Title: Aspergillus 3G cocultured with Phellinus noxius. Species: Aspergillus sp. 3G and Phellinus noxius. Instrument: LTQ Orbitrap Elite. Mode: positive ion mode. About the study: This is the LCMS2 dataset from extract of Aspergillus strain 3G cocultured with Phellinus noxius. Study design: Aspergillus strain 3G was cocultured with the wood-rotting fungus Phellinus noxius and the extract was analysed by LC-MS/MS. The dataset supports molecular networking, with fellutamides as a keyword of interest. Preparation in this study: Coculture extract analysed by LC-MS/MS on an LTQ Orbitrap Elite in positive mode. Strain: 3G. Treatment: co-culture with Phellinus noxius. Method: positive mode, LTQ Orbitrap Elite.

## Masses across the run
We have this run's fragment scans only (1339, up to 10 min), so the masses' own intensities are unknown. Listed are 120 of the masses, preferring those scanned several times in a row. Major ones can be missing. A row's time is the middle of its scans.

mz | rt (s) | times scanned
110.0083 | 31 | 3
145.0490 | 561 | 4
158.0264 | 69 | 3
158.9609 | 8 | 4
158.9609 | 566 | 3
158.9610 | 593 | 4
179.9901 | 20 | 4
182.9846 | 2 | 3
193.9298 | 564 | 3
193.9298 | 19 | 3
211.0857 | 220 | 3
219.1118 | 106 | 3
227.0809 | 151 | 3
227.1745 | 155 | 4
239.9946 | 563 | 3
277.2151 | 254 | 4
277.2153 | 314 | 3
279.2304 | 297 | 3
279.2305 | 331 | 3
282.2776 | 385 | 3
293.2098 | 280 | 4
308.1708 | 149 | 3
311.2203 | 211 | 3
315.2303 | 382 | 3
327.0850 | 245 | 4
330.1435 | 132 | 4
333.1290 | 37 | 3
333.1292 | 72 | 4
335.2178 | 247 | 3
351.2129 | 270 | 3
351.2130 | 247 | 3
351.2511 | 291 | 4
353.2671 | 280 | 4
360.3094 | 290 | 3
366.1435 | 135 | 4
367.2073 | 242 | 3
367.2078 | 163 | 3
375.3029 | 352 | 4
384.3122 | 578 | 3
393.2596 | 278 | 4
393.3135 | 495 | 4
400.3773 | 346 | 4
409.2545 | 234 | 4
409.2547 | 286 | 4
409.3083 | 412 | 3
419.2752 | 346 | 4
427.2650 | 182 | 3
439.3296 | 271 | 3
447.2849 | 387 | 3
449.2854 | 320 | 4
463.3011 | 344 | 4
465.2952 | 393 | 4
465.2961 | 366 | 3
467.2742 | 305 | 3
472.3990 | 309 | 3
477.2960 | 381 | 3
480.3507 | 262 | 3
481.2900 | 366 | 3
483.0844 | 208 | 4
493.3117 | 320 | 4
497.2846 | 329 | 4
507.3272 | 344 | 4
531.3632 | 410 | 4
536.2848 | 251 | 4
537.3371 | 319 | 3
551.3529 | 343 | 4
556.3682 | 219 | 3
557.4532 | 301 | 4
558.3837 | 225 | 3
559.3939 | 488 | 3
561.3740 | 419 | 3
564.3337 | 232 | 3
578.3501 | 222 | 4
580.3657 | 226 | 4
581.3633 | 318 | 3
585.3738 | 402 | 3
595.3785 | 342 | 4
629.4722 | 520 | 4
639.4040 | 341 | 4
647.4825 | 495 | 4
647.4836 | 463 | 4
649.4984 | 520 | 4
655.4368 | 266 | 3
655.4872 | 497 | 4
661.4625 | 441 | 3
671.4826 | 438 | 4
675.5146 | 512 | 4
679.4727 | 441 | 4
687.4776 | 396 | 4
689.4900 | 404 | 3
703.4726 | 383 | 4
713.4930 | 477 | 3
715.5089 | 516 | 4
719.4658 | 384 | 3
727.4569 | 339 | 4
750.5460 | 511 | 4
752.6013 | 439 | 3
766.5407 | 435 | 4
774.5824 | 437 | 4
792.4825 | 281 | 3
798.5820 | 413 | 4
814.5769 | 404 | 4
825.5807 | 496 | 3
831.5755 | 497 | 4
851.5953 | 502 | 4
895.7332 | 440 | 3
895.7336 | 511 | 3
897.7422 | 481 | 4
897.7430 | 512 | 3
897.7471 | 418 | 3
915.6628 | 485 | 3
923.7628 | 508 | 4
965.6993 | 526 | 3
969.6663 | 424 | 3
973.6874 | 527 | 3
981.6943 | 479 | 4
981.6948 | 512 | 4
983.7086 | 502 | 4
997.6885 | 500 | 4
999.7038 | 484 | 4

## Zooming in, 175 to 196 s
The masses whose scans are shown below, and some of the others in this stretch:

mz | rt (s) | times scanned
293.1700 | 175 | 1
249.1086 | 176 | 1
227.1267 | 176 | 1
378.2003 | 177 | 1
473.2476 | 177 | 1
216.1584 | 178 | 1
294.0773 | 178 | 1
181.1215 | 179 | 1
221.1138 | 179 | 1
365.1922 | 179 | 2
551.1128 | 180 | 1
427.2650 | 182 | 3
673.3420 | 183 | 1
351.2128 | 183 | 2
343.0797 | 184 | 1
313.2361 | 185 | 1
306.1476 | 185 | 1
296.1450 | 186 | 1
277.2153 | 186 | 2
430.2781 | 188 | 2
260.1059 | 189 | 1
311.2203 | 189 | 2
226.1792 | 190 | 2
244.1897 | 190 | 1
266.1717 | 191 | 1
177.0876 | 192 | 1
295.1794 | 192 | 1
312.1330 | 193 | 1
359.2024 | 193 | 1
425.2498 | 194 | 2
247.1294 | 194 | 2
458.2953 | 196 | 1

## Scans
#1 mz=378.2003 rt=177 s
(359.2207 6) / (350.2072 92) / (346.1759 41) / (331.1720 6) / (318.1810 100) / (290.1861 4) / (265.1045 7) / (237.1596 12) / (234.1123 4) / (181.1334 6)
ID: Best ion formula, uncertain: C19H28N3O5+. (p = 0.77).
Assigned peaks: 350.2072 C18H28N3O4+ (loss of CO); 346.1759 C18H24N3O4+ (loss of CH4O); 318.1810 C17H24N3O3+ (loss of C2H4O2); 290.1861 C16H24N3O2+ (loss of C3H4O3); 237.1596 C13H21N2O2+ (loss of C6H7NO3); 181.1334 C10H17N2O+ (loss of C9H11NO4)

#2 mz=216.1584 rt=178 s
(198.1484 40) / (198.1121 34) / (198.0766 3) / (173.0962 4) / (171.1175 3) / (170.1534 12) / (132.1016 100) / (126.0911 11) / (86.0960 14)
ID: Likely formula C11H21NO3 ([M+H]+, ion C11H22NO3+). (p = 0.81).
Assigned peaks: 198.1484 C11H20NO2+ (loss of H2O); 170.1534 C10H20NO+ (loss of CH2O2); 132.1016 C6H14NO2+ (loss of C5H8O); 126.0911 C7H12NO+ (loss of C4H10O2); 86.0960 C5H12N+ (loss of C6H10O3)

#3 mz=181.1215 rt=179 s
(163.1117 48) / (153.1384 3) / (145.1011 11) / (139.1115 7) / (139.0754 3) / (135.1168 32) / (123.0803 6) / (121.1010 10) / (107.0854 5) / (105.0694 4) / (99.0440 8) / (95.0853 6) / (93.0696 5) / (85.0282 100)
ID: Best ion formula, uncertain: C11H17O2+. This spectrum alone may not be enough to confirm it. (p = 0.79).
Assigned peaks: 163.1117 C11H15O+ (loss of H2O); 145.1011 C11H13+ (loss of 2 H2O); 139.1115 C9H15O+ (loss of C2H2O); 135.1168 C10H15+ (loss of CH2O2); 123.0803 C8H11O+ (loss of C3H6O); 121.1010 C9H13+ (loss of C2H4O2); 107.0854 C8H11+ (loss of C3H6O2); 99.0440 C5H7O2+ (loss of C6H10); 95.0853 C7H11+ (loss of C4H6O2); 93.0696 C7H9+ (loss of C4H8O2); 85.0282 C4H5O2+ (loss of C7H12)

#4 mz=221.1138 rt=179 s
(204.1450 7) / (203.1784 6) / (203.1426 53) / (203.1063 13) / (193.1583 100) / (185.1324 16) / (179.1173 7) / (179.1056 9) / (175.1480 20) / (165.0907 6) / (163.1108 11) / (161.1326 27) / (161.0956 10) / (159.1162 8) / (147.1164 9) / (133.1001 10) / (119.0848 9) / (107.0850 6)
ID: Best ion formula, uncertain: C11H18NaO3+. This ion alone may not settle the call. Much of the strong signal is not assigned to this ion.

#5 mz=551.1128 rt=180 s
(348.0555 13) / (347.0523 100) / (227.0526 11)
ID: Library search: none. Formula candidates: C24H27N2O9S2+, score 0.45; C15H29N4O14P2+, score 0.28.

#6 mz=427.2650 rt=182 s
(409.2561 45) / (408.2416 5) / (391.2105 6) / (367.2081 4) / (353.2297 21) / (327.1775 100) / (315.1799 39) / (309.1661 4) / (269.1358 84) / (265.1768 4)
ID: Best ion formula, uncertain: C21H40NaO7+. (p = 0.66).
Assigned peaks: 409.2561 C21H38NaO6+ (loss of H2O); 367.2081 C18H32NaO6+ (loss of C3H8O); 353.2297 C18H34NaO5+ (loss of C3H6O2); 327.1775 C15H28NaO6+ (loss of C6H12O); 315.1799 C16H27O6+; 269.1358 C12H22NaO5+ (loss of C9H18O2)

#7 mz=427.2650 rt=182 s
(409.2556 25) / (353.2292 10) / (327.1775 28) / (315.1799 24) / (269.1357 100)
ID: Best ion formula, uncertain: C21H40NaO7+. (p = 0.66).
Assigned peaks: 409.2556 C21H38NaO6+ (loss of H2O); 353.2292 C18H34NaO5+ (loss of C3H6O2); 327.1775 C15H28NaO6+ (loss of C6H12O); 315.1799 C16H27O6+; 269.1357 C12H22NaO5+ (loss of C9H18O2)

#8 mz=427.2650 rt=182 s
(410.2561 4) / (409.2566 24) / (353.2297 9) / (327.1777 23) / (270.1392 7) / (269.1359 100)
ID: Best ion formula, uncertain: C21H40NaO7+. (p = 0.66).
Assigned peaks: 409.2566 C21H38NaO6+ (loss of H2O); 353.2297 C18H34NaO5+ (loss of C3H6O2); 327.1777 C15H28NaO6+ (loss of C6H12O); 269.1359 C12H22NaO5+ (loss of C9H18O2)

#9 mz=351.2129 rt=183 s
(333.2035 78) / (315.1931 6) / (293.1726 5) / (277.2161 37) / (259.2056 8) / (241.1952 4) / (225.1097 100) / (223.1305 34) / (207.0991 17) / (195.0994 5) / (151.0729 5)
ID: Likely formula C18H32O5 ([M+Na]+, ion C18H32NaO5+). (p = 0.99).
Assigned peaks: 333.2035 C18H30NaO4+ (loss of H2O); 293.1726 C15H26NaO4+ (loss of C3H6O); 277.2161 C18H29O2+; 259.2056 C18H27O+; 225.1097 C10H18NaO4+ (loss of C8H14O); 223.1305 C11H20NaO3+ (loss of C7H12O2); 207.0991 C10H16NaO3+ (loss of C8H16O2); 195.0994 C9H16NaO3+ (loss of C9H16O2); 151.0729 C7H12NaO2+

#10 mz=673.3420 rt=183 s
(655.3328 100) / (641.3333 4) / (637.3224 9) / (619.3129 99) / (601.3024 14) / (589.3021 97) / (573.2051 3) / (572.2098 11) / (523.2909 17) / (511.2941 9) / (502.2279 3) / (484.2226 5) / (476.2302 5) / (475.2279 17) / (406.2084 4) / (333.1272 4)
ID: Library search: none. Formula candidates: C40H47F2N2O5+, score 0.74; C37H50N2NaO8+, score 0.13. If right, neutral C40H46F2N2O5, [M+H]+. Under C40H47F2N2O5+: peaks explained: 655.3328 C40H45F2N2O4+, 637.3224 C40H43F2N2O3+, 619.3129 C40H41F2N2O2+, 601.3024 C40H39F2N2O+, 589.3021 C39H39F2N2O+, 523.2909 C35H37F2N2+. Mass differences fit H2O to 655.3328, 3 H2O to 619.3129.

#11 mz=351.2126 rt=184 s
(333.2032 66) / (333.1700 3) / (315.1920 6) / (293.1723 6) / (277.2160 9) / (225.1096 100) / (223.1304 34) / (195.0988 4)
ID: Likely formula C18H32O5 ([M+Na]+, ion C18H32NaO5+). (p = 0.99).
Assigned peaks: 333.2032 C18H30NaO4+ (loss of H2O); 293.1723 C15H26NaO4+ (loss of C3H6O); 277.2160 C18H29O2+; 225.1096 C10H18NaO4+ (loss of C8H14O); 223.1304 C11H20NaO3+ (loss of C7H12O2); 195.0988 C9H16NaO3+ (loss of C9H16O2)

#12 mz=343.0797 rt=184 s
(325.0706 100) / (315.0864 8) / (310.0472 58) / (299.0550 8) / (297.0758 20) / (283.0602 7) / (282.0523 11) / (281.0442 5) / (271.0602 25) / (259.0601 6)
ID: Likely formula C18H14O7 ([M+H]+, ion C18H15O7+). (p = 0.98). Likely class: Benzopyrans.
Assigned peaks: 325.0706 C18H13O6+ (loss of H2O); 315.0864 C17H15O6+ (loss of CO); 310.0472 C17H10O6+•; 299.0550 C16H11O6+ (loss of C2H4O); 297.0758 C17H13O5+ (loss of CH2O2); 283.0602 C16H11O5+ (loss of C2H4O2); 282.0523 C16H10O5+•; 281.0442 C16H9O5+ (loss of C2H6O2); 271.0602 C15H11O5+ (loss of C3H4O2); 259.0601 C14H11O5+ (loss of C4H4O2)

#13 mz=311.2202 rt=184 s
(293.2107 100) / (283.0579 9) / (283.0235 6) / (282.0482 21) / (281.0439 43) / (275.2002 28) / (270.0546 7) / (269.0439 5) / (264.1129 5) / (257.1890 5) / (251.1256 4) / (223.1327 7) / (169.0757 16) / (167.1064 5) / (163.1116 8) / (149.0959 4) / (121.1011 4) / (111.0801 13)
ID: Likely formula C18H30O4 ([M+H]+, ion C18H31O4+). (p = 0.82).
Assigned peaks: 293.2107 C18H29O3+ (loss of H2O); 275.2002 C18H27O2+ (loss of 2 H2O); 257.1890 C18H25O+ (loss of 3 H2O); 223.1327 C13H19O3+ (loss of C5H12O); 167.1064 C10H15O2+ (loss of C8H16O2); 163.1116 C11H15O+ (loss of C7H16O3); 121.1011 C9H13+ (loss of C9H18O4); 111.0801 C7H11O+

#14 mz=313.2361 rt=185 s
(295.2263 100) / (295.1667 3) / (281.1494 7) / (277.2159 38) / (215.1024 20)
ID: Likely formula C18H32O4 ([M+H]+, ion C18H33O4+). (p = 0.78).
Assigned peaks: 295.2263 C18H31O3+ (loss of H2O); 277.2159 C18H29O2+ (loss of 2 H2O)

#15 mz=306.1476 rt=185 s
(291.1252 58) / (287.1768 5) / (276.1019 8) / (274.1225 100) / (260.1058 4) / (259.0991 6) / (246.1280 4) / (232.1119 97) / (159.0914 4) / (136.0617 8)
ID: Best formula C20H19NO2 as [M+H]+; not identified further.
Assigned peaks: 291.1252 C19H17NO2+•; 276.1019 C18H14NO2+ (loss of C2H6); 274.1225 C19H16NO+ (loss of CH4O); 246.1280 C18H16N+ (loss of C2H4O2); 232.1119 C17H14N+ (loss of C3H6O2)

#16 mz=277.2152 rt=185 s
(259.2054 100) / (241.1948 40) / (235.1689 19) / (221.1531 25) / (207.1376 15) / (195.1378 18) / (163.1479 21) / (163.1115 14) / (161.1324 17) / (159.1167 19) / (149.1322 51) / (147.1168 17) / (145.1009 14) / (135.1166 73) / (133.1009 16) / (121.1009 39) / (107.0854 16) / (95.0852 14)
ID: Composition C18H29O2+; not identified further. (p = 1.00). Likely class: Fatty Acyls.
Assigned peaks: 259.2054 C18H27O+ (loss of H2O); 241.1948 C18H25+ (loss of 2 H2O); 235.1689 C15H23O2+ (loss of C3H6); 221.1531 C14H21O2+ (loss of C4H8); 207.1376 C13H19O2+ (loss of C5H10); 195.1378 C12H19O2+ (loss of C6H10); 163.1479 C12H19+ (loss of C6H10O2); 163.1115 C11H15O+ (loss of C7H14O); 161.1324 C12H17+ (loss of C6H12O2); 159.1167 C12H15+ (loss of C6H14O2); 149.1322 C11H17+ (loss of C7H12O2); 147.1168 C11H15+ (loss of C7H14O2); 145.1009 C11H13+ (loss of C7H16O2); 135.1166 C10H15+ (loss of C8H14O2); 133.1009 C10H13+ (loss of C8H16O2); 121.1009 C9H13+ (loss of C9H16O2); 107.0854 C8H11+ (loss of C10H18O2); 95.0852 C7H11+ (loss of C11H18O2)

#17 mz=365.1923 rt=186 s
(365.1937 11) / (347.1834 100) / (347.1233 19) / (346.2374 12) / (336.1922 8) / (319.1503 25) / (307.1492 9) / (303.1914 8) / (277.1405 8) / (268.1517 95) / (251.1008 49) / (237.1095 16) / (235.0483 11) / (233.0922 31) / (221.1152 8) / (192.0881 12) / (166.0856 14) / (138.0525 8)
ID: Best ion formula, uncertain: C18H30NaO6+. This spectrum alone may not be enough to confirm it. Much of the strong signal is not assigned to this ion.

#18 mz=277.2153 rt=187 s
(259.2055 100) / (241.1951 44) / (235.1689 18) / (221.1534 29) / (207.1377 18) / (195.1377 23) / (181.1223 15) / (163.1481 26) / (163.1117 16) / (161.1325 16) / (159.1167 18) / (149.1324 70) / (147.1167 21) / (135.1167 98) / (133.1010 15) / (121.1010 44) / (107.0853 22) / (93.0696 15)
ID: Composition C18H29O2+; not identified further. (p = 1.00). Likely class: Fatty Acyls.
Assigned peaks: 259.2055 C18H27O+ (loss of H2O); 241.1951 C18H25+ (loss of 2 H2O); 235.1689 C15H23O2+ (loss of C3H6); 221.1534 C14H21O2+ (loss of C4H8); 207.1377 C13H19O2+ (loss of C5H10); 195.1377 C12H19O2+ (loss of C6H10); 181.1223 C11H17O2+ (loss of C7H12); 163.1481 C12H19+ (loss of C6H10O2); 163.1117 C11H15O+ (loss of C7H14O); 161.1325 C12H17+ (loss of C6H12O2); 159.1167 C12H15+ (loss of C6H14O2); 149.1324 C11H17+ (loss of C7H12O2); 147.1167 C11H15+ (loss of C7H14O2); 135.1167 C10H15+ (loss of C8H14O2); 133.1010 C10H13+ (loss of C8H16O2); 121.1010 C9H13+ (loss of C9H16O2); 107.0853 C8H11+ (loss of C10H18O2); 93.0696 C7H9+ (loss of C11H20O2)

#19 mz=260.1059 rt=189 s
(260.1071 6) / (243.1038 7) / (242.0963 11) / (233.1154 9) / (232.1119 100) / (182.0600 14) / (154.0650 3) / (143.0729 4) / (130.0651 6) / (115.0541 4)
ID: Likely formula C18H13NO ([M+H]+, ion C18H14NO+). (p = 0.93).
Assigned peaks: 260.1071 C18H14NO+ precursor; 242.0963 C18H12N+ (loss of H2O); 232.1119 C17H14N+ (loss of CO); 182.0600 C12H8NO+ (loss of C6H6); 130.0651 C9H8N+ (loss of C9H6O)

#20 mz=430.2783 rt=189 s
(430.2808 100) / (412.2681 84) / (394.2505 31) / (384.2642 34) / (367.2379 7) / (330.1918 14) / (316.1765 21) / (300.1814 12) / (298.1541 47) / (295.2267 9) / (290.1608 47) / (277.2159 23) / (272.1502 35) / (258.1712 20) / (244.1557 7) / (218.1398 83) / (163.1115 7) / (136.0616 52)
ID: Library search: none. Formula: undetermined. Mass differences fit H2O to 412.2681. By mass alone: 163.1115 C11H15O+, 136.0616 C5H6N5+.

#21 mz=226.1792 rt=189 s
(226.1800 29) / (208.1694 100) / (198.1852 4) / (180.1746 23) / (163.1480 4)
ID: Likely formula C13H23NO2 ([M+H]+, ion C13H24NO2+). (p = 0.81).
Assigned peaks: 226.1800 C13H24NO2+ precursor; 208.1694 C13H22NO+ (loss of H2O); 198.1852 C12H24NO+ (loss of CO); 180.1746 C12H22N+ (loss of CH2O2)

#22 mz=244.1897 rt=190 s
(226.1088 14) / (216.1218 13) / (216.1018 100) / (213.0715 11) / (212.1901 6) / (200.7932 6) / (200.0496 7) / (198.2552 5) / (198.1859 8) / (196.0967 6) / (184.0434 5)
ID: Best ion formula, uncertain: C13H26NO3+. Much of the strong signal is not assigned to this ion.

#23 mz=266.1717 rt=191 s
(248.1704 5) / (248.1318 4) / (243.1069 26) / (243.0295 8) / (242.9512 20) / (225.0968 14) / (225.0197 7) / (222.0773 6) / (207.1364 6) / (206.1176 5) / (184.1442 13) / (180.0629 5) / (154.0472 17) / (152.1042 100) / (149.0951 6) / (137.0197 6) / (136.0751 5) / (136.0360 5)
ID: Best ion formula, uncertain: C13H25NNaO3+. This ion alone may not settle the call. (p = 0.73).
Assigned peaks: 180.0629 C7H11NNaO3+ (loss of C6H14); 154.0472 C5H9NNaO3+ (loss of C8H16); 152.1042 C7H15NNaO+ (loss of C6H10O2); 149.0951 C10H13O+; 137.0197 C5H6NaO3+ (loss of C8H19N); 136.0751 C8H10NO+; 136.0360 C5H7NNaO2+ (loss of C8H18O)

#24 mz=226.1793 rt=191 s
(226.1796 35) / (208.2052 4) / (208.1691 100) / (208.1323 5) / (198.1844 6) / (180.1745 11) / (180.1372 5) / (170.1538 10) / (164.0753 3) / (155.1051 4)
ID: Composition C13H24NO2+; not identified further. (p = 1.00).
Assigned peaks: 226.1796 C13H24NO2+ precursor; 208.1691 C13H22NO+ (loss of H2O); 198.1844 C12H24NO+ (loss of CO); 180.1745 C12H22N+ (loss of CH2O2); 180.1372 C11H18NO+ (loss of C2H6O); 170.1538 C10H20NO+ (loss of C3H4O)
Ranked candidates for C13H23NO2 [M+H]+: O=C1CCCCCCCCCCCNC1=O (in silico) 7%; 5-nonanoylpyrrolidin-2-one, CCCCCCCCC(=O)C1CCC(=O)N1 5%; azacyclotetradecane-2,7-dione, O=C1CCCCCCCNC(=O)CCCC1 4%; something else 84%

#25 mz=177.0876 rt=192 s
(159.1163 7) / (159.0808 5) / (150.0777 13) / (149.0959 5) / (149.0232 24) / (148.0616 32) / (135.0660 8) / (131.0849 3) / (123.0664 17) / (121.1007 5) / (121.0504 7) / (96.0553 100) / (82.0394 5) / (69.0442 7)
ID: Best ion formula, uncertain: C7H9N6+. This spectrum alone may not be enough to confirm it. (p = 0.83).
Assigned peaks: 150.0777 C6H8N5+ (loss of HCN); 148.0616 C6H6N5+ (loss of CH3N); 135.0660 C6H7N4+ (loss of CH2N2); 123.0664 C5H7N4+ (loss of C2H2N2); 121.0504 C5H5N4+ (loss of C2H4N2); 96.0553 C4H6N3+ (loss of C3H3N3); 82.0394 C3H4N3+ (loss of C4H5N3); 69.0442 C3H5N2+ (loss of C4H4N4)

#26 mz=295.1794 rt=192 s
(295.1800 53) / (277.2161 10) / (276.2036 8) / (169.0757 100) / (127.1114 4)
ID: Best ion formula, uncertain: C19H23N2O+. (p = 0.78).
Assigned peaks: 295.1800 C19H23N2O+ precursor; 169.0757 C11H9N2+ (loss of C8H14O)

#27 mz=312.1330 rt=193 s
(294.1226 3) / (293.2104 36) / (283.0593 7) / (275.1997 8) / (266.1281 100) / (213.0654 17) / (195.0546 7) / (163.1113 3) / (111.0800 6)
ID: Likely formula C17H17N3O3 ([M+H]+, ion C17H18N3O3+). (p = 0.81).
Assigned peaks: 266.1281 C16H16N3O+ (loss of CH2O2); 213.0654 C12H9N2O2+ (loss of C5H9NO); 195.0546 C12H7N2O+ (loss of C5H11NO2); 111.0800 C7H11O+

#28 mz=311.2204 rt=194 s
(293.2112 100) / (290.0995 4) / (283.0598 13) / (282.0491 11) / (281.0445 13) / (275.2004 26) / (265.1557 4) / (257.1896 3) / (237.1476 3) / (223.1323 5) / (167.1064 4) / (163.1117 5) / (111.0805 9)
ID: Composition C18H31O4+; not identified further. (p = 0.98).
Assigned peaks: 293.2112 C18H29O3+ (loss of H2O); 275.2004 C18H27O2+ (loss of 2 H2O); 223.1323 C13H19O3+ (loss of C5H12O); 167.1064 C10H15O2+ (loss of C8H16O2); 163.1117 C11H15O+ (loss of C7H16O3); 111.0805 C7H11O+

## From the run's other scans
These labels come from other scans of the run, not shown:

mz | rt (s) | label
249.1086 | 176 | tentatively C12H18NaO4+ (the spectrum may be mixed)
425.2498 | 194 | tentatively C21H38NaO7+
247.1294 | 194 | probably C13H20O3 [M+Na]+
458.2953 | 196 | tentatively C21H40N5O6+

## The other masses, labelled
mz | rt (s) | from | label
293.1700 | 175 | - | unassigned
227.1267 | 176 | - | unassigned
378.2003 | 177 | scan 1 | tentatively C19H28N3O5+
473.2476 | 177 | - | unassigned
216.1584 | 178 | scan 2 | probably C11H21NO3 [M+H]+
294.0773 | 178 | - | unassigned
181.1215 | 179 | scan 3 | tentatively C11H17O2+
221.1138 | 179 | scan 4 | tentatively C11H18NaO3+ (the spectrum may be mixed)
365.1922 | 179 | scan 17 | tentatively C18H30NaO6+ (the spectrum may be mixed)
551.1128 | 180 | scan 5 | unassigned
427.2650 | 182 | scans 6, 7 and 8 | tentatively C21H40NaO7+
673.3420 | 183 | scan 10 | unassigned
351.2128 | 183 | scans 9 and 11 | probably C18H32O5 [M+Na]+
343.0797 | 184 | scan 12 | probably C18H14O7 [M+H]+
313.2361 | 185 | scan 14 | probably C18H32O4 [M+H]+
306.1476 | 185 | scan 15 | probably C20H19NO2 [M+H]+
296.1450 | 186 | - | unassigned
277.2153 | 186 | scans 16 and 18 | C18H29O2+
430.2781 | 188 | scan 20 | unassigned
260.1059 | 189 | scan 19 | probably C18H13NO [M+H]+
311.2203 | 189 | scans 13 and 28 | probably C18H30O4 [M+H]+
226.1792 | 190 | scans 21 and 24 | probably C13H23NO2 [M+H]+
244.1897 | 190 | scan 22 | tentatively C13H26NO3+ (the spectrum may be mixed)
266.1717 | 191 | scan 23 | tentatively C13H25NNaO3+
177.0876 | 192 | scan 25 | tentatively C7H9N6+
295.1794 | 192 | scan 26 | tentatively C19H23N2O+
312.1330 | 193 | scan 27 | probably C17H17N3O3 [M+H]+
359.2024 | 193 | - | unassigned